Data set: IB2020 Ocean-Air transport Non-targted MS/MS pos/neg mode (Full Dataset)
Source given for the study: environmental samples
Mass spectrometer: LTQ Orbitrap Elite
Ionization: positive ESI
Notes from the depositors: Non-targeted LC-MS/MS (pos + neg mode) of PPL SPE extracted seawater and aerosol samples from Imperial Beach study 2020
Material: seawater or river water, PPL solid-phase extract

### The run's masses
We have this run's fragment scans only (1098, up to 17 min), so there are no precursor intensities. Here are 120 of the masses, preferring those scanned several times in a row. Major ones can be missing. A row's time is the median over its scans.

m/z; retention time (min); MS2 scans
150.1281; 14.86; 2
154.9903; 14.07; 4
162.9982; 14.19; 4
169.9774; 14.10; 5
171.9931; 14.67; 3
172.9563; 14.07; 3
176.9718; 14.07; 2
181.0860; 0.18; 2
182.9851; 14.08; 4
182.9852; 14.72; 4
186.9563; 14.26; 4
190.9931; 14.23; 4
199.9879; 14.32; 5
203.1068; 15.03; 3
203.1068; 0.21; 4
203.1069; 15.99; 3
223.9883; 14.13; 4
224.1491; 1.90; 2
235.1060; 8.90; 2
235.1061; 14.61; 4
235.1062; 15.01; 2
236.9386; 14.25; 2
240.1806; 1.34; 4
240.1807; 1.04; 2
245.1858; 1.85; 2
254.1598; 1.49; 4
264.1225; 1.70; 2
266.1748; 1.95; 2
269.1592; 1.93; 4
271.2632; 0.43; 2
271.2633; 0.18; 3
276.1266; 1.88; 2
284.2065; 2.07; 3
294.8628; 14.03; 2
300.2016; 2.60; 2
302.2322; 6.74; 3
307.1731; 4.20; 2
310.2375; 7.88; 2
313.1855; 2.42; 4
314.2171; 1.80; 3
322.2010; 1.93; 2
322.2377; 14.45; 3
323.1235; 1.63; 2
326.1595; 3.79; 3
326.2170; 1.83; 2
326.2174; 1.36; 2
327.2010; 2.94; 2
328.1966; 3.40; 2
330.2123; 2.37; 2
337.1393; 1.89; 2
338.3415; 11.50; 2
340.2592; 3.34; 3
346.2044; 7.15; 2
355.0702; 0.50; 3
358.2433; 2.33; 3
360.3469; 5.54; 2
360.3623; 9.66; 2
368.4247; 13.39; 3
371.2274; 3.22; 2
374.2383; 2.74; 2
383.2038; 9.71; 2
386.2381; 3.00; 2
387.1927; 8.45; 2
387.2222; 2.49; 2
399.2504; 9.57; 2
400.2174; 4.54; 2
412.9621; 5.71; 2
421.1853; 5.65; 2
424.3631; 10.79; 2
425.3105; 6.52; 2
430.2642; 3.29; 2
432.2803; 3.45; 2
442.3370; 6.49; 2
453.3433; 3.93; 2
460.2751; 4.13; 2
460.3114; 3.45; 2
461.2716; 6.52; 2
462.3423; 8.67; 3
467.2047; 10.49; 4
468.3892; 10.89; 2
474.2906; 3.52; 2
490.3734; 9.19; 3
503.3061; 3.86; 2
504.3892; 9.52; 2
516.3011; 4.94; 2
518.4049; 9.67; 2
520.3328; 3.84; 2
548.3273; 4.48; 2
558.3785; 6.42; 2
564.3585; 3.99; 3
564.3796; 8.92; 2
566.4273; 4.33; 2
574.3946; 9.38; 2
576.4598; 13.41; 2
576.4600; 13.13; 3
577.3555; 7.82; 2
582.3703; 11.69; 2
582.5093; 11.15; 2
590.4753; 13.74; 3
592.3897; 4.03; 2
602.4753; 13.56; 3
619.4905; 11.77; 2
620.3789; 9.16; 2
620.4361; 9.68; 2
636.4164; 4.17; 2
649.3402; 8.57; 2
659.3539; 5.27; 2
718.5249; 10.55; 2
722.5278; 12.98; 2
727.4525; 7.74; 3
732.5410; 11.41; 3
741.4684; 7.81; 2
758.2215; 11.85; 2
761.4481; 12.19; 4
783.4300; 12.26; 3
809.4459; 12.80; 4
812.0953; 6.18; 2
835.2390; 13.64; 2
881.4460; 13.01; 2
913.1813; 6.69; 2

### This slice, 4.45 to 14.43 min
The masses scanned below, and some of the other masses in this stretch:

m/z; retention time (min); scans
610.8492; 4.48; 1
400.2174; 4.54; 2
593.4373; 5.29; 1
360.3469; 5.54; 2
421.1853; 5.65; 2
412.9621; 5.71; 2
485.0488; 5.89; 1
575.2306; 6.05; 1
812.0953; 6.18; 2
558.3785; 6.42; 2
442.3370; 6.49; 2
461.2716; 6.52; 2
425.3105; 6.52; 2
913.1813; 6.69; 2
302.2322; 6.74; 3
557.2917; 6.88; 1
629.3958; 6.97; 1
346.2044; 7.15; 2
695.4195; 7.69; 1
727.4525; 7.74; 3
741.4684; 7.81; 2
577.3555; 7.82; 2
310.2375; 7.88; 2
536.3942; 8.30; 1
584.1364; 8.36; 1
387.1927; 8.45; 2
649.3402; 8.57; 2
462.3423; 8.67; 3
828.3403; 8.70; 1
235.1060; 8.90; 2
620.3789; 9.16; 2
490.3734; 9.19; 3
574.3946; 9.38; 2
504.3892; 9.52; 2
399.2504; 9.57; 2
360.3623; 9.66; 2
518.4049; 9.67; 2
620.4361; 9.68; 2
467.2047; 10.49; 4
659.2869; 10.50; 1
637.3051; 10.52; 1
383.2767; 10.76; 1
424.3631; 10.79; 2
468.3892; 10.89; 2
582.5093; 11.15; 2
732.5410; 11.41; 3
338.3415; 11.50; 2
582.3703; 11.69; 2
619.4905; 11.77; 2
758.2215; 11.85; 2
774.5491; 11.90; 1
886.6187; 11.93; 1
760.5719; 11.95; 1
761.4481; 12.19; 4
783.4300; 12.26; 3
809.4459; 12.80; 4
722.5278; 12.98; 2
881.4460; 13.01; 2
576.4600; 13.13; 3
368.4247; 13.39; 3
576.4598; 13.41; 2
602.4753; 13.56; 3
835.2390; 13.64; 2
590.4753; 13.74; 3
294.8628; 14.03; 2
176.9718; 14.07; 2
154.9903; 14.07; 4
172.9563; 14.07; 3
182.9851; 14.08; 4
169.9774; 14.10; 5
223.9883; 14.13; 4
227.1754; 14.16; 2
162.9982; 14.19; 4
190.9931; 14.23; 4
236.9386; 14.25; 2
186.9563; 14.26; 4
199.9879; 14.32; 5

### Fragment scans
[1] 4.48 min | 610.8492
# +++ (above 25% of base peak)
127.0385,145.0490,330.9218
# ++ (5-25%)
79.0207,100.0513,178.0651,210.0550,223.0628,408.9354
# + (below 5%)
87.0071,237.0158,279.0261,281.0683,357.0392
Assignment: Low-mass fragments fit 145.0490 C6H9O4+, 127.0385 C6H7O3+.

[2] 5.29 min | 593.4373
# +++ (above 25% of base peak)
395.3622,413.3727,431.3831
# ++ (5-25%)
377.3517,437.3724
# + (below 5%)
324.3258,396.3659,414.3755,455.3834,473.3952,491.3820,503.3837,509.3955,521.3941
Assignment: Mass differences fit C6H10O5 to 431.3831, C6H12O6 to 413.3727.

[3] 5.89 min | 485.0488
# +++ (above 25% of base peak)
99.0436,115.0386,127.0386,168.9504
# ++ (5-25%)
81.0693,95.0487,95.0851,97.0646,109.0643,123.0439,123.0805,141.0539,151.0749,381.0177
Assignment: Low-mass fragments fit 151.0749 C9H11O2+, 141.0539 C7H9O3+, 127.0386 C6H7O3+, 123.0805 C8H11O+, 123.0439 C7H7O2+, 115.0386 C5H7O3+, 109.0643 C7H9O+, 99.0436 C5H7O2+, 97.0646 C6H9O+, 95.0851 C7H11+, 95.0487 C6H7O+, 81.0693 C6H9+.

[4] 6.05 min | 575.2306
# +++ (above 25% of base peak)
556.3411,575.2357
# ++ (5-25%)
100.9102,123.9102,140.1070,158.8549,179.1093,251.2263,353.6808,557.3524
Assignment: Ion formula C24H40NaO14+; adduct and structure open. This ion alone may not settle the call.

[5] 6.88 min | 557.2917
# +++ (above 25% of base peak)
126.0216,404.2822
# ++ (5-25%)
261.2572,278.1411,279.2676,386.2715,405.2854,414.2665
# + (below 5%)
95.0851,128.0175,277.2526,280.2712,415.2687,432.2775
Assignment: Likely formula C24H48N2O8S2 ([M+H]+, ion C24H49N2O8S2+).
Chance of each structure for C24H48N2O8S2 [M+H]+: O=C(CCCCCCCCCCCCCCCCCCC(=O)NCCS(=O)(=O)O)NCCS(=O)(=O)O (in silico), p=0.10; something else, p=0.90
Peak formulas, by exact mass: 126.0216: C2H8NO3S+; 261.2572: C19H33+; 278.1411: C12H24NO4S+; 279.2676: C19H35O+; 386.2715: C21H40NO3S+ (loss of C3H9NO5S); 404.2822: C21H42NO4S+ (loss of C3H7NO4S); 414.2665: C22H40NO4S+

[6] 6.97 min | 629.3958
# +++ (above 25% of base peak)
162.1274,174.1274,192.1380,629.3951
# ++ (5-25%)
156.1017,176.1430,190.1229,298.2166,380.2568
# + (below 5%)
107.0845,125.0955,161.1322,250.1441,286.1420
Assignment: Low-mass fragments fit 174.1274 C12H16N+, 162.1274 C11H16N+, 156.1017 C8H14NO2+.

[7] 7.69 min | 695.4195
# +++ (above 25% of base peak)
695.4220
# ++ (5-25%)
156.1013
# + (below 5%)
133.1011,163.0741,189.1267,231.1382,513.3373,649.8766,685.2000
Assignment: Low-mass fragments fit 156.1013 C8H14NO2+, 133.1011 C10H13+.

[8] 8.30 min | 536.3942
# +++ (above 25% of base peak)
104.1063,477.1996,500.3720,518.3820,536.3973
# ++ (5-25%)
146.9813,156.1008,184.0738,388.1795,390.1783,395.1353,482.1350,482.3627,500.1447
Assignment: Mass differences fit H2O to 518.3820, 2 H2O to 500.3720. Low-mass fragments fit 104.1063 C5H14NO+. Often a marker: 104.1063 (choline); isomers are possible.

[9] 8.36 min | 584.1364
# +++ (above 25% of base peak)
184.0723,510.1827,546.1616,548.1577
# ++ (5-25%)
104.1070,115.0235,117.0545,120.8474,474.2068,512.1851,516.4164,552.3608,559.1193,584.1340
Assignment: Mass differences fit HCl to 548.1577. Low-mass fragments fit 117.0545 C5H9O3+, 104.1070 C5H14NO+.

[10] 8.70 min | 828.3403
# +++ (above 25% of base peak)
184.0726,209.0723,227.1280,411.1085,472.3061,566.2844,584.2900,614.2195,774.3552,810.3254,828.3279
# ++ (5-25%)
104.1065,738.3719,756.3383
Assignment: Low-mass fragments fit 104.1065 C5H14NO+. Often a marker: 104.1065 (choline); isomers are possible.

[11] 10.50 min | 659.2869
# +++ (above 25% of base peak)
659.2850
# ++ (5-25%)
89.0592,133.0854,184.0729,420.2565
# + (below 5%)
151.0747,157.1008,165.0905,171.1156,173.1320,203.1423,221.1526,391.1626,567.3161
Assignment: Low-mass fragments fit 173.1320 C13H17+, 165.0905 C10H13O2+, 157.1008 C12H13+, 133.0854 C6H13O3+, 89.0592 C4H9O2+. Often a marker: 133.0854 (polyethylene glycol unit), 89.0592 (polyethylene glycol unit); isomers are possible.

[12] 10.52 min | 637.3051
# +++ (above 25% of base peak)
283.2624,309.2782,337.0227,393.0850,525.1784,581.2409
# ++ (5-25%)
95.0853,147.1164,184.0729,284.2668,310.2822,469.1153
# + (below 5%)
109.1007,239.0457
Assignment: [M+H]+ of C33H50O8P2; best candidate, uncertain: CC(C)(C)c1ccc(OP2(=O)OCC3(CO2)COP(=O)(Oc2ccc(C(C)(C)C)cc2C(C)(C)C)OC3)c(C(C)(C)C)c1.
Chance of each structure for C33H50O8P2 [M+H]+: CC(C)(C)c1ccc(OP2(=O)OCC3(CO2)COP(=O)(Oc2ccc(C(C)(C)C)cc2C(C)(C)C)OC3)c(C(C)(C)C)c1, p=0.61; something else, p=0.39
Peak formulas, by exact mass: 95.0853: C7H11+; 109.1007: C8H13+; 147.1164: C11H15+; 239.0457: C11H12O4P+; 283.2624: C18H35O2+; 309.2782: C20H37O2+; 337.0227: C11H15O8P2+; 393.0850: C15H23O8P2+; 469.1153: C21H27O8P2+ (loss of C12H24); 525.1784: C25H35O8P2+ (loss of C8H16); 581.2409: C29H43O8P2+ (loss of C4H8)

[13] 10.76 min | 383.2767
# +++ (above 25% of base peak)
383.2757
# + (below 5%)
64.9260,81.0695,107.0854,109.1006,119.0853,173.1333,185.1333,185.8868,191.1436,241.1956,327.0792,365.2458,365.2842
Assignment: Ion formula C20H40NaO5+; adduct and structure open. This ion alone may not settle the call.

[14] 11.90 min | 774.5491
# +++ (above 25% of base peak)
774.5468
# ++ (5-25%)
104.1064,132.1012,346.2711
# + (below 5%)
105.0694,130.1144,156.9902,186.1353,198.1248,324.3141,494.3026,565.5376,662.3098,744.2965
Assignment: Likely formula C45H75NO9 ([M+H]+, ion C45H76NO9+). This scan alone may not settle the call.
Peak formulas, by exact mass: 104.1064: C5H14NO+; 105.0694: C8H9+; 132.1012: C6H14NO2+; 774.5468: precursor

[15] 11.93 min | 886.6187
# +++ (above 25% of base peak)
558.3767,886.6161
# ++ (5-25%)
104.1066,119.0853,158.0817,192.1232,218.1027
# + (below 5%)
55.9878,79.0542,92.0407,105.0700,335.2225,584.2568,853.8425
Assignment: Low-mass fragments fit 119.0853 C9H11+, 104.1066 C5H14NO+, 79.0542 C6H7+. Often a marker: 104.1066 (choline); isomers are possible.

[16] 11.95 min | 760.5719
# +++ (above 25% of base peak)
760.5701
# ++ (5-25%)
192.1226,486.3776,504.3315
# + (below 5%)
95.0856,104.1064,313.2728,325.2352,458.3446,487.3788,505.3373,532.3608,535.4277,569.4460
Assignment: Likely formula C45H77NO8 ([M+H]+, ion C45H78NO8+). This scan alone may not settle the call.
Peak formulas, by exact mass: 95.0856: C7H11+; 104.1064: C5H14NO+; 192.1226: C8H18NO4+; 313.2728: C19H37O3+; 486.3776: C27H52NO6+; 504.3315: C29H46NO6+; 532.3608: C31H50NO6+; 760.5701: precursor

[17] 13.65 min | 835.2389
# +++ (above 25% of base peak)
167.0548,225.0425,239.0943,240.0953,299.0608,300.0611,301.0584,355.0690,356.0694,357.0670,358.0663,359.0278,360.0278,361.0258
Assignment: No annotation.

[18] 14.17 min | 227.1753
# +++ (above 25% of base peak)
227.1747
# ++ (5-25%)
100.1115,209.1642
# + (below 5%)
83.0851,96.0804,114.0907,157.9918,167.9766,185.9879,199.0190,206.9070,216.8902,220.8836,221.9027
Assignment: [M+H]+ of C12H22N2O2; best candidate, uncertain: 1,8-diazacyclotetradecane-2,7-dione, O=C1CCCCC(=O)NCCCCCCN1.
Chance of each structure for C12H22N2O2 [M+H]+: 1,8-diazacyclotetradecane-2,7-dione, O=C1CCCCC(=O)NCCCCCCN1, p=0.60; something else, p=0.40
Peak formulas, by exact mass: 96.0804: C6H10N+ (loss of C6H13NO2); 100.1115: C6H14N+ (loss of C6H9NO2); 114.0907: C6H12NO+ (loss of C6H11NO); 209.1642: C12H21N2O+ (loss of H2O); 227.1747: precursor

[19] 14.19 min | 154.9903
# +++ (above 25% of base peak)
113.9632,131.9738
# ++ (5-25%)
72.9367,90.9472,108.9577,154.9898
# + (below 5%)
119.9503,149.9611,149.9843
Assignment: Likely inorganic or metal-containing ion.

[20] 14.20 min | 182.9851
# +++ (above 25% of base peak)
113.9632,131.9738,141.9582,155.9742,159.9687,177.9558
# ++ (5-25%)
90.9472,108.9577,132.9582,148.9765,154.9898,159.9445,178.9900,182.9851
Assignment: Likely inorganic or metal-containing ion.

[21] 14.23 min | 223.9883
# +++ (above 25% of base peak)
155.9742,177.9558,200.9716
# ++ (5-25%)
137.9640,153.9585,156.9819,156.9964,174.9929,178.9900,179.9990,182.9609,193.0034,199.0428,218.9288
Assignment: Likely inorganic or metal-containing ion.

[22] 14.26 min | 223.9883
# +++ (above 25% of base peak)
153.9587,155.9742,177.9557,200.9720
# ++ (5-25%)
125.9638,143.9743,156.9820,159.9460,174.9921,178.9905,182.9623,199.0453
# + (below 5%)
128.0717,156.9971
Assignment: Likely inorganic or metal-containing ion.

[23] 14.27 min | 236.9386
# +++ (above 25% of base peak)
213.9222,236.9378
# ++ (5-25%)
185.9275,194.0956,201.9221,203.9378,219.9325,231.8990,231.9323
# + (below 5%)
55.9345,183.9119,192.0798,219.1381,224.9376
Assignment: Likely inorganic or metal-containing ion.

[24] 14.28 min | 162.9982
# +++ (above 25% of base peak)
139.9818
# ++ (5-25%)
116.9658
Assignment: Likely inorganic or metal-containing ion. This scan alone may not settle the call.

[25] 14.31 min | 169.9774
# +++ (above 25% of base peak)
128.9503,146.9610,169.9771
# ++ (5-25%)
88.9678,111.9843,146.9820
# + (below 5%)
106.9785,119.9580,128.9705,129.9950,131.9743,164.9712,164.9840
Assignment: Likely inorganic or metal-containing ion.

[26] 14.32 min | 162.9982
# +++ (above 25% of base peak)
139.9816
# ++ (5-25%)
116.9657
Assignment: Likely inorganic or metal-containing ion. This scan alone may not settle the call.

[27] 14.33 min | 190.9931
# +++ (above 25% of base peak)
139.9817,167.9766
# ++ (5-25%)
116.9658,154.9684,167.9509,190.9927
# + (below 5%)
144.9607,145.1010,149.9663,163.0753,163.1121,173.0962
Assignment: Likely inorganic or metal-containing ion.

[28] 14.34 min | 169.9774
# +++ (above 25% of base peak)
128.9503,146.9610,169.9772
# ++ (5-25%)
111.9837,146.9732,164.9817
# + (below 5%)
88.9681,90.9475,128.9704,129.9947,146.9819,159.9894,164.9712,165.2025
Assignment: Likely inorganic or metal-containing ion.

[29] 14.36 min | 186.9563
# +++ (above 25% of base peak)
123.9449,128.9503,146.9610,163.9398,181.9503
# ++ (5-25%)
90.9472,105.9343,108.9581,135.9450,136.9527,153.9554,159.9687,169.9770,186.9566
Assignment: Likely inorganic or metal-containing ion.

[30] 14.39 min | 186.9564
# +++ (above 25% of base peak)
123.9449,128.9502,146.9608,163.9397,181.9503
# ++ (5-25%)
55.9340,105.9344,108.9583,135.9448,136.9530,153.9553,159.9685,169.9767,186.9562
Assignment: Likely inorganic or metal-containing ion.

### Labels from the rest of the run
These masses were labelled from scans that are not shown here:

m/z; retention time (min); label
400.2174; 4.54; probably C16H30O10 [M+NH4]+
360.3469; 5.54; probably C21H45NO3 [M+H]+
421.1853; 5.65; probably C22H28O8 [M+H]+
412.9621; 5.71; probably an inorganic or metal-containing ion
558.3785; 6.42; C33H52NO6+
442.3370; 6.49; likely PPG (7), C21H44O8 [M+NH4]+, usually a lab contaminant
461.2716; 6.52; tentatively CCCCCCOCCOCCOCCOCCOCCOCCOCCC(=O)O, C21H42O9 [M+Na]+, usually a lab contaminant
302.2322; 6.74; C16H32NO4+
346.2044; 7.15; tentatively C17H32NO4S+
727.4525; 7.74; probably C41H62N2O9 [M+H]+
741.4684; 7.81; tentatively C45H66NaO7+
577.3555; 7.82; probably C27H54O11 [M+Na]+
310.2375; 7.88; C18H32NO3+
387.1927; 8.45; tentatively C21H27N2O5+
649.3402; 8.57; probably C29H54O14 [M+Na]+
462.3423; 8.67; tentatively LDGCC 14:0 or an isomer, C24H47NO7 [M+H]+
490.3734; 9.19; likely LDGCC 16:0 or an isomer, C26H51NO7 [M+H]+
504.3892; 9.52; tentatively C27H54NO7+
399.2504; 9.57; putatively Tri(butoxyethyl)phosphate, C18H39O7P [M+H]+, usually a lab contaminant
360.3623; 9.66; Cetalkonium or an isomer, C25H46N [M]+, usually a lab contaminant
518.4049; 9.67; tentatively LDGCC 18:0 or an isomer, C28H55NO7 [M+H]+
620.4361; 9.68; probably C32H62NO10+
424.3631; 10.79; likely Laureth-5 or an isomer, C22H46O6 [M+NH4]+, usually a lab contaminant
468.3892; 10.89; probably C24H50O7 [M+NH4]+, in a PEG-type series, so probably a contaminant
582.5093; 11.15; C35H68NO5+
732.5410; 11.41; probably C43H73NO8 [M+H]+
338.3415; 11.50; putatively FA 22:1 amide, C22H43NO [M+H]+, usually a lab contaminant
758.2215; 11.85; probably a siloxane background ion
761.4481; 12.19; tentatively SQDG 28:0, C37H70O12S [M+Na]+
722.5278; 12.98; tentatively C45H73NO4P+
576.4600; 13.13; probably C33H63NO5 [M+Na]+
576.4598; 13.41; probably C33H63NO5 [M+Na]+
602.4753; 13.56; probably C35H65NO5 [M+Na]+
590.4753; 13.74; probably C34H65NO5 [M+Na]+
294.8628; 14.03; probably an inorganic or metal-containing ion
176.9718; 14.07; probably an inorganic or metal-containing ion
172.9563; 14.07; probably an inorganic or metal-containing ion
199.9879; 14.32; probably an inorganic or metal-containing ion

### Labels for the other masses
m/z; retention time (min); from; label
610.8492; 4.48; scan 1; unassigned
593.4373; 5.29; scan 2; unassigned
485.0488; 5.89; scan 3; unassigned
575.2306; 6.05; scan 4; probably C24H40NaO14+
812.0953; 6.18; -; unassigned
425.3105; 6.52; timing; probably [M+H]+ of the molecule that gives 442.3370 (likely PPG (7)), usually a lab contaminant
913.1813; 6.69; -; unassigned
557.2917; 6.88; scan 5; probably C24H48N2O8S2 [M+H]+
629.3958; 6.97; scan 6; unassigned
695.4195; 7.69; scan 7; unassigned
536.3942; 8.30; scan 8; unassigned
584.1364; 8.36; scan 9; unassigned
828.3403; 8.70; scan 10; unassigned
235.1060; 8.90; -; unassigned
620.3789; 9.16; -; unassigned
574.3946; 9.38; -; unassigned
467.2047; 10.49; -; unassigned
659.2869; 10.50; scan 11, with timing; probably [M+Na]+ of the molecule that gives 637.3051 (C33H50O8P2), usually a lab contaminant
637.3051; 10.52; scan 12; tentatively CC(C)(C)c1ccc(OP2(=O)OCC3(CO2)COP(=O)(Oc2ccc(C(C)(C)C)cc2C(C)(C)C)OC3)c(C(C)(C)C)c1, C33H50O8P2 [M+H]+, usually a lab contaminant
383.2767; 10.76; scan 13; probably C20H40NaO5+
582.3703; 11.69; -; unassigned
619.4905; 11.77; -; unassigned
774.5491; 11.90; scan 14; probably C45H75NO9 [M+H]+
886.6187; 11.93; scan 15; unassigned
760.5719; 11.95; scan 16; probably C45H77NO8 [M+H]+
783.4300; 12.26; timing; probably [M+2Na-H]+ of the molecule that gives 761.4481 (tentatively SQDG 28:0)
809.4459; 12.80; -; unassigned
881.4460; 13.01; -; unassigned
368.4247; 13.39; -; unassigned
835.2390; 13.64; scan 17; unassigned
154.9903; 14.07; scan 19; probably an inorganic or metal-containing ion
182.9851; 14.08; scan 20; probably an inorganic or metal-containing ion
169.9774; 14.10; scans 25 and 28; probably an inorganic or metal-containing ion
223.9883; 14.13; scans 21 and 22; probably an inorganic or metal-containing ion
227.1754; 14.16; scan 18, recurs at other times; tentatively 1,8-diazacyclotetradecane-2,7-dione, C12H22N2O2 [M+H]+, usually a lab contaminant (perhaps background, or a peak's tail)
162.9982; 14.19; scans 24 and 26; probably an inorganic or metal-containing ion
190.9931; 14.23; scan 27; probably an inorganic or metal-containing ion
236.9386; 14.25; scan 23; probably an inorganic or metal-containing ion
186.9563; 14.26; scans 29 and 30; probably an inorganic or metal-containing ion

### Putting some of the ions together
- At 6.49 min, 2 masses probably come from one molecule, likely PPG (7) (C21H44O8), usually a lab contaminant: 442.3370 [M+NH4]+ and 425.3105 [M+H]+.
- At 10.52 min, 2 masses probably come from one molecule, tentatively CC(C)(C)c1ccc(OP2(=O)OCC3(CO2)COP(=O)(Oc2ccc(C(C)(C)C)cc2C(C)(C)C)OC3)c(C(C)(C)C)c1 (C33H50O8P2), usually a lab contaminant: 637.3051 [M+H]+ and 659.2869 [M+Na]+.
- At 12.19 min, 2 masses probably come from one molecule, tentatively SQDG 28:0 (C37H70O12S): 761.4481 [M+Na]+ and 783.4300 [M+2Na-H]+.